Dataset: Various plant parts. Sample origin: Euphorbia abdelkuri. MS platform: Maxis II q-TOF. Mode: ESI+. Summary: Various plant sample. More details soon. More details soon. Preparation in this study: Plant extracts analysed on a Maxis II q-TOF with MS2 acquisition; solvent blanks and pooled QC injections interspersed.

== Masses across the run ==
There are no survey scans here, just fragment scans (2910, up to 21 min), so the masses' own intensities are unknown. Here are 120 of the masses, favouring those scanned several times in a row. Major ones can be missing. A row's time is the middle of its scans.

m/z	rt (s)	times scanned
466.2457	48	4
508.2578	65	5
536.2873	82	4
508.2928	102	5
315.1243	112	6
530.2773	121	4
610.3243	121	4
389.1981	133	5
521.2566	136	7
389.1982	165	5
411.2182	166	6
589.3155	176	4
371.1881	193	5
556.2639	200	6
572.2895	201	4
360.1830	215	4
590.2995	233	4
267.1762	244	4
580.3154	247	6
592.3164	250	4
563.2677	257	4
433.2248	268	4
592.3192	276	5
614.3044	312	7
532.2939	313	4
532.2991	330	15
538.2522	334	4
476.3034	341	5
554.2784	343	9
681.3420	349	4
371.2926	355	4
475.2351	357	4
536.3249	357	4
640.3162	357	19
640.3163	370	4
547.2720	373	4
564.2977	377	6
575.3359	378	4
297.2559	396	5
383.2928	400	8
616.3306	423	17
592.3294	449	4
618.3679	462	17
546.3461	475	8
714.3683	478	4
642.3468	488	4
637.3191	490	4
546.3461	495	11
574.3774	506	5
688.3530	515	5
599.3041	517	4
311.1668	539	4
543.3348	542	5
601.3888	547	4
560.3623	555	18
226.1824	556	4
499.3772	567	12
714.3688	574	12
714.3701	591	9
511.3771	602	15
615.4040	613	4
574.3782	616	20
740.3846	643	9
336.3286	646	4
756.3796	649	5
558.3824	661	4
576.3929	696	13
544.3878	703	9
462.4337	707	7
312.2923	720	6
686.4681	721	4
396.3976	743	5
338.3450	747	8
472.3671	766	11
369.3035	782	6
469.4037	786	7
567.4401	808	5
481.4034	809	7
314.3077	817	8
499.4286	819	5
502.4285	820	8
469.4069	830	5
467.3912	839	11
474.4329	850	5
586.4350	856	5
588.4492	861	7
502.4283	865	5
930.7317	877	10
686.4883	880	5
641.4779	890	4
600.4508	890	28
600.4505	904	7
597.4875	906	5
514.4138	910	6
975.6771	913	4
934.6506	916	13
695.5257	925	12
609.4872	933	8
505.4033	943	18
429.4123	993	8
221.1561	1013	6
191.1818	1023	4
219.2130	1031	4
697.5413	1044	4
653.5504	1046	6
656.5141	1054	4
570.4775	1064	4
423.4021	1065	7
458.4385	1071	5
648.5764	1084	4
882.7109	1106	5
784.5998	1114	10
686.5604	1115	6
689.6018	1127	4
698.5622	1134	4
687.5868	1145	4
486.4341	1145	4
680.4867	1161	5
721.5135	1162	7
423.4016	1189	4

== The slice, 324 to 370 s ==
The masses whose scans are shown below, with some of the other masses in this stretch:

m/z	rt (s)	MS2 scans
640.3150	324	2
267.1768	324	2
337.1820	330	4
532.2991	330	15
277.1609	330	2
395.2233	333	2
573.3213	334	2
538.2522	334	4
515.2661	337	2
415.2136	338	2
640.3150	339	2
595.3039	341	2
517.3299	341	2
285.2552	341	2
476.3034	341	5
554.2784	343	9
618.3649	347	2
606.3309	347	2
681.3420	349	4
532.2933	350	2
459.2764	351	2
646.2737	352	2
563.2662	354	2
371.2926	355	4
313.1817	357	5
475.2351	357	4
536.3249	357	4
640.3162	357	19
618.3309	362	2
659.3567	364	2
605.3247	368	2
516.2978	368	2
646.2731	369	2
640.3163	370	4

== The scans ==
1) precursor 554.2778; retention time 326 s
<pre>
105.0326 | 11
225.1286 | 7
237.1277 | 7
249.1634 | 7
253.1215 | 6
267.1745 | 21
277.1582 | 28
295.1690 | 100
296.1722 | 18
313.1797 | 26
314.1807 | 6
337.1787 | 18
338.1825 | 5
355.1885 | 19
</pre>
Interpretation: C31H40NO8+; most likely C31H36O8 as [M+NH4]+. No structure assigned.
Peak assignments: 105.0326: C7H5O+; 225.1286: C16H17O+; 237.1277: C17H17O+; 249.1634: C19H21+; 253.1215: C17H17O2+; 267.1745: C19H23O+; 277.1582: C20H21O+; 313.1797: C20H25O3+; 337.1787: C22H25O3+; 355.1885: C22H27O4+

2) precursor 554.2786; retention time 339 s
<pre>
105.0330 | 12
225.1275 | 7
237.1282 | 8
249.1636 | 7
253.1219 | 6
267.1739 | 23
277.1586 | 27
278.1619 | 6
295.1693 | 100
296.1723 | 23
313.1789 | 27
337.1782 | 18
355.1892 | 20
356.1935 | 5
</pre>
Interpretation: C31H40NO8+; most likely C31H36O8 as [M+NH4]+. No structure assigned. Likely class: Prenol lipids.
Peak assignments: 105.0330: C7H5O+; 225.1275: C16H17O+; 237.1282: C17H17O+; 249.1636: C19H21+; 253.1219: C17H17O2+; 267.1739: C19H23O+; 277.1586: C20H21O+; 313.1789: C20H25O3+; 337.1782: C22H25O3+; 355.1892: C22H27O4+

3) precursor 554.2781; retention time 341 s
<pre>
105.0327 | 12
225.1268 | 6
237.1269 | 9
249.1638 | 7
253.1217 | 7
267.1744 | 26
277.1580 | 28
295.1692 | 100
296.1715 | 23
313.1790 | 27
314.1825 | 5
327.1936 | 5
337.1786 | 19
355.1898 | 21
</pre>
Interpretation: C31H40NO8+; most likely C31H36O8 as [M+NH4]+. No structure assigned.
Peak assignments: 105.0327: C7H5O+; 225.1268: C16H17O+; 237.1269: C17H17O+; 249.1638: C19H21+; 253.1217: C17H17O2+; 267.1744: C19H23O+; 277.1580: C20H21O+; 313.1790: C20H25O3+; 327.1936: C21H27O3+; 337.1786: C22H25O3+; 355.1898: C22H27O4+

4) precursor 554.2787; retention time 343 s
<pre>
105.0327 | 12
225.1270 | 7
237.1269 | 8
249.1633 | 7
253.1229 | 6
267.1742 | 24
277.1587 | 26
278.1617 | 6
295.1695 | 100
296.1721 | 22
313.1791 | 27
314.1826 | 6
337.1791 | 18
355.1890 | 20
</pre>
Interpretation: C31H40NO8+; most likely C31H36O8 as [M+NH4]+. No structure assigned. Likely class: Prenol lipids.
Peak assignments: 105.0327: C7H5O+; 225.1270: C16H17O+; 237.1269: C17H17O+; 249.1633: C19H21+; 253.1229: C17H17O2+; 267.1742: C19H23O+; 277.1587: C20H21O+; 313.1791: C20H25O3+; 337.1791: C22H25O3+; 355.1890: C22H27O4+

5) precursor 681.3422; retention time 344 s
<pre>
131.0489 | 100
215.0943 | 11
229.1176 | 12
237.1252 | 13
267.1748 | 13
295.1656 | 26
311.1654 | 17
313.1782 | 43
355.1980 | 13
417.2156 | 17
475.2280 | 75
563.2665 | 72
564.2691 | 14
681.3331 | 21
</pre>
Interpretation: Tentative composition C37H49N2O10+. Another ion of the same compound would help confirm this.
Peak assignments: 131.0489: C9H7O+; 229.1176: C10H17N2O4+; 267.1748: C19H23O+; 311.1654: C20H23O3+; 563.2665: C33H39O8+; 681.3331: C37H49N2O10+ (precursor)

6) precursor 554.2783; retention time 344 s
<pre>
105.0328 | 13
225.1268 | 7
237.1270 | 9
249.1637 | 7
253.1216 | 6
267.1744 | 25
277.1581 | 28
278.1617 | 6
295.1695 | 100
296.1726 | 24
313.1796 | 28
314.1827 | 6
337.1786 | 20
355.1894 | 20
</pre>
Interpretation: C31H40NO8+; most likely C31H36O8 as [M+NH4]+. No structure assigned. Likely class: Prenol lipids.
Peak assignments: 105.0328: C7H5O+; 225.1268: C16H17O+; 237.1270: C17H17O+; 249.1637: C19H21+; 253.1216: C17H17O2+; 267.1744: C19H23O+; 277.1581: C20H21O+; 313.1796: C20H25O3+; 337.1786: C22H25O3+; 355.1894: C22H27O4+

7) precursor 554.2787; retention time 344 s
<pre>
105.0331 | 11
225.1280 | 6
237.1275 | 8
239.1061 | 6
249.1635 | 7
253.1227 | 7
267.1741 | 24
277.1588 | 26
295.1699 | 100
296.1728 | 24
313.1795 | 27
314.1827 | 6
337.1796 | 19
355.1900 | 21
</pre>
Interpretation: C31H40NO8+; most likely C31H36O8 as [M+NH4]+. No structure assigned. Likely class: Prenol lipids.
Peak assignments: 105.0331: C7H5O+; 225.1280: C16H17O+; 237.1275: C17H17O+; 239.1061: C16H15O2+; 249.1635: C19H21+; 253.1227: C17H17O2+; 267.1741: C19H23O+; 277.1588: C20H21O+; 313.1795: C20H25O3+; 337.1796: C22H25O3+; 355.1900: C22H27O4+

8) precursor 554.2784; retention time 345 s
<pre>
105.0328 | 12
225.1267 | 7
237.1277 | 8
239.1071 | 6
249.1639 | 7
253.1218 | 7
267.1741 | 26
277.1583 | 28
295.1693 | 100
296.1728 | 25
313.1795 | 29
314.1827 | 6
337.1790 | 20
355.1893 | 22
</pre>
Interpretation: C31H40NO8+; most likely C31H36O8 as [M+NH4]+. No structure assigned. Likely class: Prenol lipids.
Peak assignments: 105.0328: C7H5O+; 225.1267: C16H17O+; 237.1277: C17H17O+; 239.1071: C16H15O2+; 249.1639: C19H21+; 253.1218: C17H17O2+; 267.1741: C19H23O+; 277.1583: C20H21O+; 313.1795: C20H25O3+; 337.1790: C22H25O3+; 355.1893: C22H27O4+

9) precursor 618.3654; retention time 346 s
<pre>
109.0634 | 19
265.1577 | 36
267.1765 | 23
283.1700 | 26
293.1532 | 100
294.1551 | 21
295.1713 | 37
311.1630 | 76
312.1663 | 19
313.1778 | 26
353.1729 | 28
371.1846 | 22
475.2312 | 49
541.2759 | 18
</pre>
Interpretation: Formula candidates: C34H52NO9+ 0.16.

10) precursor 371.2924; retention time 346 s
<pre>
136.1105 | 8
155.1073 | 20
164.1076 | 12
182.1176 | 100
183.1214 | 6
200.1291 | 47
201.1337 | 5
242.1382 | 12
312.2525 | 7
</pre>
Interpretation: Ion formula C20H39N2O4+; adduct and structure open. Likely class: Fatty Acyls.
Peak assignments: 136.1105: C9H14N+; 155.1073: C9H15O2+; 164.1076: C10H14NO+; 182.1176: C10H16NO2+; 200.1291: C10H18NO3+; 242.1382: C12H20NO4+; 312.2525: C18H34NO3+ (C2H5NO lost)

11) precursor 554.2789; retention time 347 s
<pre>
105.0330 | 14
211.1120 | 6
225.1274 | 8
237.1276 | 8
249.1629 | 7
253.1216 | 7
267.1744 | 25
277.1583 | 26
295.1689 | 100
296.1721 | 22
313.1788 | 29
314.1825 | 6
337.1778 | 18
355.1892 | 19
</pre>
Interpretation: C31H40NO8+; most likely C31H36O8 as [M+NH4]+. No structure assigned. Likely class: Prenol lipids.
Peak assignments: 105.0330: C7H5O+; 211.1120: C15H15O+; 225.1274: C16H17O+; 237.1276: C17H17O+; 249.1629: C19H21+; 253.1216: C17H17O2+; 267.1744: C19H23O+; 277.1583: C20H21O+; 313.1788: C20H25O3+; 337.1778: C22H25O3+; 355.1892: C22H27O4+

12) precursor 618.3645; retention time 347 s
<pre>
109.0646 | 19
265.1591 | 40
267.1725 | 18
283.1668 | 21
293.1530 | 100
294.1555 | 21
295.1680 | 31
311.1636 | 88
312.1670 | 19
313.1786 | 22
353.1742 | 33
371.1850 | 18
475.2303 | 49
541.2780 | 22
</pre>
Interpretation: Formula candidates: C34H52NO9+ 0.14.

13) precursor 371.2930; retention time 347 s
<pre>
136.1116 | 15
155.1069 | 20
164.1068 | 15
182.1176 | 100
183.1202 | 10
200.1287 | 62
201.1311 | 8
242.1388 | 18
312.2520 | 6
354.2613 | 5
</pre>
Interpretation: Tentative composition C20H39N2O4+.
Peak assignments: 136.1116: C9H14N+; 155.1069: C9H15O2+; 164.1068: C10H14NO+; 182.1176: C10H16NO2+; 200.1287: C10H18NO3+; 242.1388: C12H20NO4+; 312.2520: C18H34NO3+ (C2H5NO lost); 354.2613: C20H36NO4+ (NH3 lost)

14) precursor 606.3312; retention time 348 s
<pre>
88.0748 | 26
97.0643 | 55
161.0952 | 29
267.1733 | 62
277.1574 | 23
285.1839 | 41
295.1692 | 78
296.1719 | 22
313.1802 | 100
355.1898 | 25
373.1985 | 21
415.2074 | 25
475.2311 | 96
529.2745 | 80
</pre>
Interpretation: Tentative composition C32H48NO10+. Likely class: Prenol lipids. This scan alone may not settle the call.
Peak assignments: 97.0643: C6H9O+; 161.0952: C11H13O+; 267.1733: C19H23O+; 277.1574: C20H21O+; 285.1839: C19H25O2+; 313.1802: C20H25O3+; 355.1898: C22H27O4+; 373.1985: C22H29O5+; 415.2074: C24H31O6+; 475.2311: C26H35O8+; 529.2745: C30H41O8+ (C2H7NO2 lost)

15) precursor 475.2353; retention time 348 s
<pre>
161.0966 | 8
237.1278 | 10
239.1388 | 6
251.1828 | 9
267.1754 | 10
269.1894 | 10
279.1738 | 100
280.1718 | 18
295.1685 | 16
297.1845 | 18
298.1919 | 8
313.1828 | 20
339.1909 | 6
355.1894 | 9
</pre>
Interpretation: Tentative composition C26H35O8+. Likely class: Prenol lipids.
Peak assignments: 161.0966: C11H13O+; 237.1278: C17H17O+; 251.1828: C12H27O5+; 267.1754: C19H23O+; 269.1894: C19H25O+; 279.1738: C20H23O+; 297.1845: C20H25O2+; 339.1909: C22H27O3+; 355.1894: C22H27O4+

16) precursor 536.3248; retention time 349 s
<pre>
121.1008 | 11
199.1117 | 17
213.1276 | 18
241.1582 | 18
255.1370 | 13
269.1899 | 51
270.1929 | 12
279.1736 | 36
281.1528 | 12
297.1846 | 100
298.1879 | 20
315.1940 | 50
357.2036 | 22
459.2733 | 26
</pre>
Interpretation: C29H46NO8+; most likely C29H42O8 as [M+NH4]+. No structure assigned. Likely class: Prenol lipids.
Peak assignments: 121.1008: C9H13+; 199.1117: C14H15O+; 213.1276: C15H17O+; 241.1582: C17H21O+; 255.1370: C17H19O2+; 269.1899: C19H25O+; 279.1736: C20H23O+; 281.1528: C19H21O2+; 297.1846: C20H25O2+; 315.1940: C20H27O3+; 357.2036: C22H29O4+; 459.2733: C27H39O6+ (C2H7NO2 lost)

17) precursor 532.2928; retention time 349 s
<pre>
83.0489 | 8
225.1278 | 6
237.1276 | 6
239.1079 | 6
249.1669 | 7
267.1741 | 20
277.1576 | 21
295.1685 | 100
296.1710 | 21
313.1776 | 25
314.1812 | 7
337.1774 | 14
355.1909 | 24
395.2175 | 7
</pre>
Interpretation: C29H42NO8+; most likely C29H38O8 as [M+NH4]+. No structure assigned. Likely class: Prenol lipids. This scan alone may not settle the call.
Peak assignments: 83.0489: C5H7O+; 225.1278: C16H17O+; 237.1276: C17H17O+; 239.1079: C16H15O2+; 249.1669: C12H25O5+; 267.1741: C19H23O+; 277.1576: C20H21O+; 313.1776: C20H25O3+; 337.1774: C22H25O3+; 355.1909: C22H27O4+; 395.2175: C25H31O4+

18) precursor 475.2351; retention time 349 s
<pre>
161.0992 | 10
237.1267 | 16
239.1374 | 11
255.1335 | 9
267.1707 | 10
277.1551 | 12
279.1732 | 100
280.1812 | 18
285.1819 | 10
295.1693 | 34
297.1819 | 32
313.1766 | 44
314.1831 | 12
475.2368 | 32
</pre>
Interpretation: Tentative composition C26H35O8+. Likely class: Prenol lipids.
Peak assignments: 237.1267: C17H17O+; 267.1707: C19H23O+; 277.1551: C20H21O+; 279.1732: C20H23O+; 285.1819: C19H25O2+; 297.1819: C20H25O2+; 313.1766: C20H25O3+; 475.2368: C26H35O8+ (precursor)

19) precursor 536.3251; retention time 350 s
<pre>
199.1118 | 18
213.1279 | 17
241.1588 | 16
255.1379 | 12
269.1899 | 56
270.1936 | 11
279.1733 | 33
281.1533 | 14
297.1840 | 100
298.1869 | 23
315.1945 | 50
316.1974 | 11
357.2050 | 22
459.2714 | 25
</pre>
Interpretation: C29H46NO8+; most likely C29H42O8 as [M+NH4]+. No structure assigned. Likely class: Prenol lipids.
Peak assignments: 199.1118: C14H15O+; 213.1279: C15H17O+; 241.1588: C17H21O+; 255.1379: C17H19O2+; 269.1899: C19H25O+; 279.1733: C20H23O+; 281.1533: C19H21O2+; 297.1840: C20H25O2+; 315.1945: C20H27O3+; 357.2050: C22H29O4+; 459.2714: C27H39O6+ (C2H7NO2 lost)

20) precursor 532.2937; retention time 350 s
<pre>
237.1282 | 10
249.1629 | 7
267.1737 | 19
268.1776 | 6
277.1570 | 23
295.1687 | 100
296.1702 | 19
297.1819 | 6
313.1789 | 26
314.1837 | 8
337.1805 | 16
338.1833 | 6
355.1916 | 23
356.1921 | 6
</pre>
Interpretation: C29H42NO8+; most likely C29H38O8 as [M+NH4]+. No structure assigned. Likely class: Prenol lipids.
Peak assignments: 237.1282: C17H17O+; 249.1629: C19H21+; 267.1737: C19H23O+; 277.1570: C20H21O+; 297.1819: C20H25O2+; 313.1789: C20H25O3+; 337.1805: C22H25O3+; 355.1916: C22H27O4+

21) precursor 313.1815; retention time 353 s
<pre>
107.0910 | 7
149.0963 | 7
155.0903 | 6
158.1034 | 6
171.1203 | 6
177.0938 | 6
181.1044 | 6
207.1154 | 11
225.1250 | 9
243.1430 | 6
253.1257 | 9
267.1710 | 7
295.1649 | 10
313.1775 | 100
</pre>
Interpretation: Tentative composition C20H25O3+.

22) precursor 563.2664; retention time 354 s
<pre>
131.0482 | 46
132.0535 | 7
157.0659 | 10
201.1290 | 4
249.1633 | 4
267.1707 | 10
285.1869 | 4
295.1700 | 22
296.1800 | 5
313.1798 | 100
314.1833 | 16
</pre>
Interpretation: Elutes with scan 16, and the two masses fit one molecule, C29H42O8, as [M+NH4]+ there and [M+2Na-H]+ here. Without that clue: Ion formula C33H39O8+; adduct and structure open.
Peak assignments: 131.0482: C9H7O+; 157.0659: C11H9O+; 201.1290: C14H17O+; 249.1633: C19H21+; 267.1707: C19H23O+; 285.1869: C19H25O2+; 313.1798: C20H25O3+

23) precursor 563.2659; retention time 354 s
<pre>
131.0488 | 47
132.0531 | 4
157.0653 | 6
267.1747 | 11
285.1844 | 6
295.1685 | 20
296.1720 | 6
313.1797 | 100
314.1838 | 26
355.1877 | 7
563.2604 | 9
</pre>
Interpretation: Appears at about the same time as scan 16, and together they fit one molecule, C29H42O8, as [M+NH4]+ there and [M+2Na-H]+ here. Going by this scan only: Ion formula C33H39O8+; adduct and structure open.
Peak assignments: 131.0488: C9H7O+; 157.0653: C11H9O+; 267.1747: C19H23O+; 285.1844: C19H25O2+; 313.1797: C20H25O3+; 355.1877: C22H27O4+; 563.2604: C33H39O8+ (precursor)

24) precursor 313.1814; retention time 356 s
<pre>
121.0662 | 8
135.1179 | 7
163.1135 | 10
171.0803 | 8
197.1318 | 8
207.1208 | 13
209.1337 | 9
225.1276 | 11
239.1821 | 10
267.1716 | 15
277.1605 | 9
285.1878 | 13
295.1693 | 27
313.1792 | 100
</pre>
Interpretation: Tentative composition C20H25O3+.

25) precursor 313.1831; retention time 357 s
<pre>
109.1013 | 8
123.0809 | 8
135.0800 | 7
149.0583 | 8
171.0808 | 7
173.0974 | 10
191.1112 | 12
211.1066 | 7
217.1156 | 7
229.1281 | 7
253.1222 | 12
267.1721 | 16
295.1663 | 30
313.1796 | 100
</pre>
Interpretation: Tentative composition C20H25O3+. This scan alone may not settle the call.
Peak assignments: 109.1013: C8H13+; 123.0809: C8H11O+; 135.0800: C9H11O+; 149.0583: C9H9O2+; 171.0808: C12H11O+; 173.0974: C12H13O+; 253.1222: C17H17O2+ (C3H8O lost); 267.1721: C19H23O+ (CH2O2 lost); 313.1796: C20H25O3+ (precursor)

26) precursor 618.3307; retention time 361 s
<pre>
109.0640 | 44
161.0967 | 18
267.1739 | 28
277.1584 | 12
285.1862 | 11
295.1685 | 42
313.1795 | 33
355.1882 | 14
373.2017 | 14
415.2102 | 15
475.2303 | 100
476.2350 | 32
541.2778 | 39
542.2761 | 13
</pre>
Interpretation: Tentative composition C33H48NO10+. This scan alone may not settle the call.
Peak assignments: 109.0640: C7H9O+; 161.0967: C11H13O+; 267.1739: C19H23O+; 277.1584: C20H21O+; 285.1862: C19H25O2+; 313.1795: C20H25O3+; 355.1882: C22H27O4+; 415.2102: C24H31O6+; 475.2303: C26H35O8+; 541.2778: C31H41O8+ (C2H7NO2 lost); 542.2761: C30H40NO8+ (C3H8O2 lost)

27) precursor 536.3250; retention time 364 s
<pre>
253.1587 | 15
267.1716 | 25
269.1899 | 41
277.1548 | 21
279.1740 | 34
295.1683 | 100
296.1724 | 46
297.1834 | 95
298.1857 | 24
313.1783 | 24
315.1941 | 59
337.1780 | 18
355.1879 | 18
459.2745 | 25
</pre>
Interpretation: Tentative composition C29H46NO8+. This scan alone may not settle the call.
Peak assignments: 253.1587: C18H21O+; 267.1716: C19H23O+; 269.1899: C19H25O+; 277.1548: C20H21O+; 279.1740: C20H23O+; 297.1834: C20H25O2+; 313.1783: C20H25O3+; 315.1941: C20H27O3+; 459.2745: C27H39O6+ (C2H7NO2 lost)

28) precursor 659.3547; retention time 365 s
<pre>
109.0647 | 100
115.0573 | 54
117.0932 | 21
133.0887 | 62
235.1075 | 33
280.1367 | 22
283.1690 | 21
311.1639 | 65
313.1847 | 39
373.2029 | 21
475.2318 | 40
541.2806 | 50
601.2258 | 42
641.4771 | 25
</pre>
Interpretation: Tentative composition C35H51N2O10+. Another ion of the same compound would help confirm this.
Peak assignments: 109.0647: C7H9O+; 235.1075: C12H15N2O3+; 280.1367: C11H22NO7+; 283.1690: C19H23O2+; 311.1639: C20H23O3+; 313.1847: C13H29O8+

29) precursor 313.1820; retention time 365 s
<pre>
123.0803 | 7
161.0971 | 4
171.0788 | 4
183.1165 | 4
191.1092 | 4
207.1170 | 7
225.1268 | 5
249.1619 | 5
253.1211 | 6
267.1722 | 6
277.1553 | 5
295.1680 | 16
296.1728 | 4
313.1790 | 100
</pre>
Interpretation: Tentative composition C20H25O3+.
Peak assignments: 123.0803: C8H11O+; 161.0971: C11H13O+; 171.0788: C12H11O+; 183.1165: C14H15+; 207.1170: C16H15+; 225.1268: C16H17O+ (C4H8O2 lost); 249.1619: C19H21+ (CH2O2 + H2O lost); 253.1211: C17H17O2+ (C3H8O lost); 267.1722: C19H23O+ (CH2O2 lost); 277.1553: C20H21O+ (2 H2O lost); 313.1790: C20H25O3+ (precursor)

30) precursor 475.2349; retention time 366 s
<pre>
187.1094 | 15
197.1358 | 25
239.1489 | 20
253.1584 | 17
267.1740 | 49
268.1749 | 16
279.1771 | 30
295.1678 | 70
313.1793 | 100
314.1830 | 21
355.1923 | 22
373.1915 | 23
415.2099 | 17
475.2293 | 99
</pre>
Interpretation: Tentative composition C26H35O8+. Possibly formed in the source.
Peak assignments: 187.1094: C13H15O+; 239.1489: C10H23O6+; 253.1584: C18H21O+; 267.1740: C19H23O+; 279.1771: C13H27O6+; 313.1793: C20H25O3+; 355.1923: C22H27O4+; 415.2099: C24H31O6+ (C2H4O2 lost); 475.2293: C26H35O8+ (precursor)

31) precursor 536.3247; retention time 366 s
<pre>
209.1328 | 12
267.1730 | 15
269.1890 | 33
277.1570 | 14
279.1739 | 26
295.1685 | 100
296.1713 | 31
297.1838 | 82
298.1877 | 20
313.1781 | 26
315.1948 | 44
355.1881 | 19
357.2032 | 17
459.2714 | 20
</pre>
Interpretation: C29H46NO8+; most likely C29H42O8 as [M+NH4]+. No structure assigned. This scan alone may not settle the call.
Peak assignments: 209.1328: C16H17+; 267.1730: C19H23O+; 269.1890: C19H25O+; 277.1570: C20H21O+; 279.1739: C20H23O+; 297.1838: C20H25O2+; 313.1781: C20H25O3+; 315.1948: C20H27O3+; 357.2032: C22H29O4+; 459.2714: C27H39O6+ (C2H7NO2 lost)

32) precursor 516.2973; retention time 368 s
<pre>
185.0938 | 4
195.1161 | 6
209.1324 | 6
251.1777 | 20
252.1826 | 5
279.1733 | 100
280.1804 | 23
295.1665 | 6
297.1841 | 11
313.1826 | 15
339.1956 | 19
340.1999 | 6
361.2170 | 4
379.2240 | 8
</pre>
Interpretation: C29H42NO7+; most likely C29H38O7 as [M+NH4]+. No structure assigned. Likely class: Prenol lipids.
Peak assignments: 185.0938: C13H13O+; 195.1161: C15H15+; 209.1324: C16H17+; 251.1777: C19H23+; 279.1733: C20H23O+; 297.1841: C20H25O2+; 313.1826: C20H25O3+; 339.1956: C22H27O3+; 379.2240: C25H31O3+

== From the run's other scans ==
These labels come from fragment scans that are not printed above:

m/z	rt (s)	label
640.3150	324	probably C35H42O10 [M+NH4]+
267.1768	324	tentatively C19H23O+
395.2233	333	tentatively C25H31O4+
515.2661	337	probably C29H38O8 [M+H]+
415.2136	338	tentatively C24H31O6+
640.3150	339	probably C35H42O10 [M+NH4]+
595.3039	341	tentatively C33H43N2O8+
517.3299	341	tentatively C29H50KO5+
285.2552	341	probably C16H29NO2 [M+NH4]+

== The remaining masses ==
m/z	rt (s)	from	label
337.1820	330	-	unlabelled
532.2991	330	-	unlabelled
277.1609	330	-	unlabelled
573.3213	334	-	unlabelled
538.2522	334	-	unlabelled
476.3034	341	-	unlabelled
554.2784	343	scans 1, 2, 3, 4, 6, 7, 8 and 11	probably C31H36O8 [M+NH4]+
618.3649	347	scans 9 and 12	unlabelled
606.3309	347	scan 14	tentatively C32H48NO10+
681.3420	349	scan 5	tentatively C37H49N2O10+
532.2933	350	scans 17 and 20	probably C29H38O8 [M+NH4]+
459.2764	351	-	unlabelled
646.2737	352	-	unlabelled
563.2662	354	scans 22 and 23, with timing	C33H39O8+, though it may just be [M+2Na-H]+ of the molecule that gives 536.3249 (C29H42O8)
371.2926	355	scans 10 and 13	C20H39N2O4+
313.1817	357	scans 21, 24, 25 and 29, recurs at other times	tentatively C20H25O3+ (perhaps background, or a peak's tail)
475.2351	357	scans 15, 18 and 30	tentatively C26H35O8+
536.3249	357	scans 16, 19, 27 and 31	probably C29H42O8 [M+NH4]+
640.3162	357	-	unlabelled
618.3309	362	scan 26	tentatively C33H48NO10+
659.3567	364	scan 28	tentatively C35H51N2O10+
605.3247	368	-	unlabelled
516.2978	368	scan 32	probably C29H38O7 [M+NH4]+
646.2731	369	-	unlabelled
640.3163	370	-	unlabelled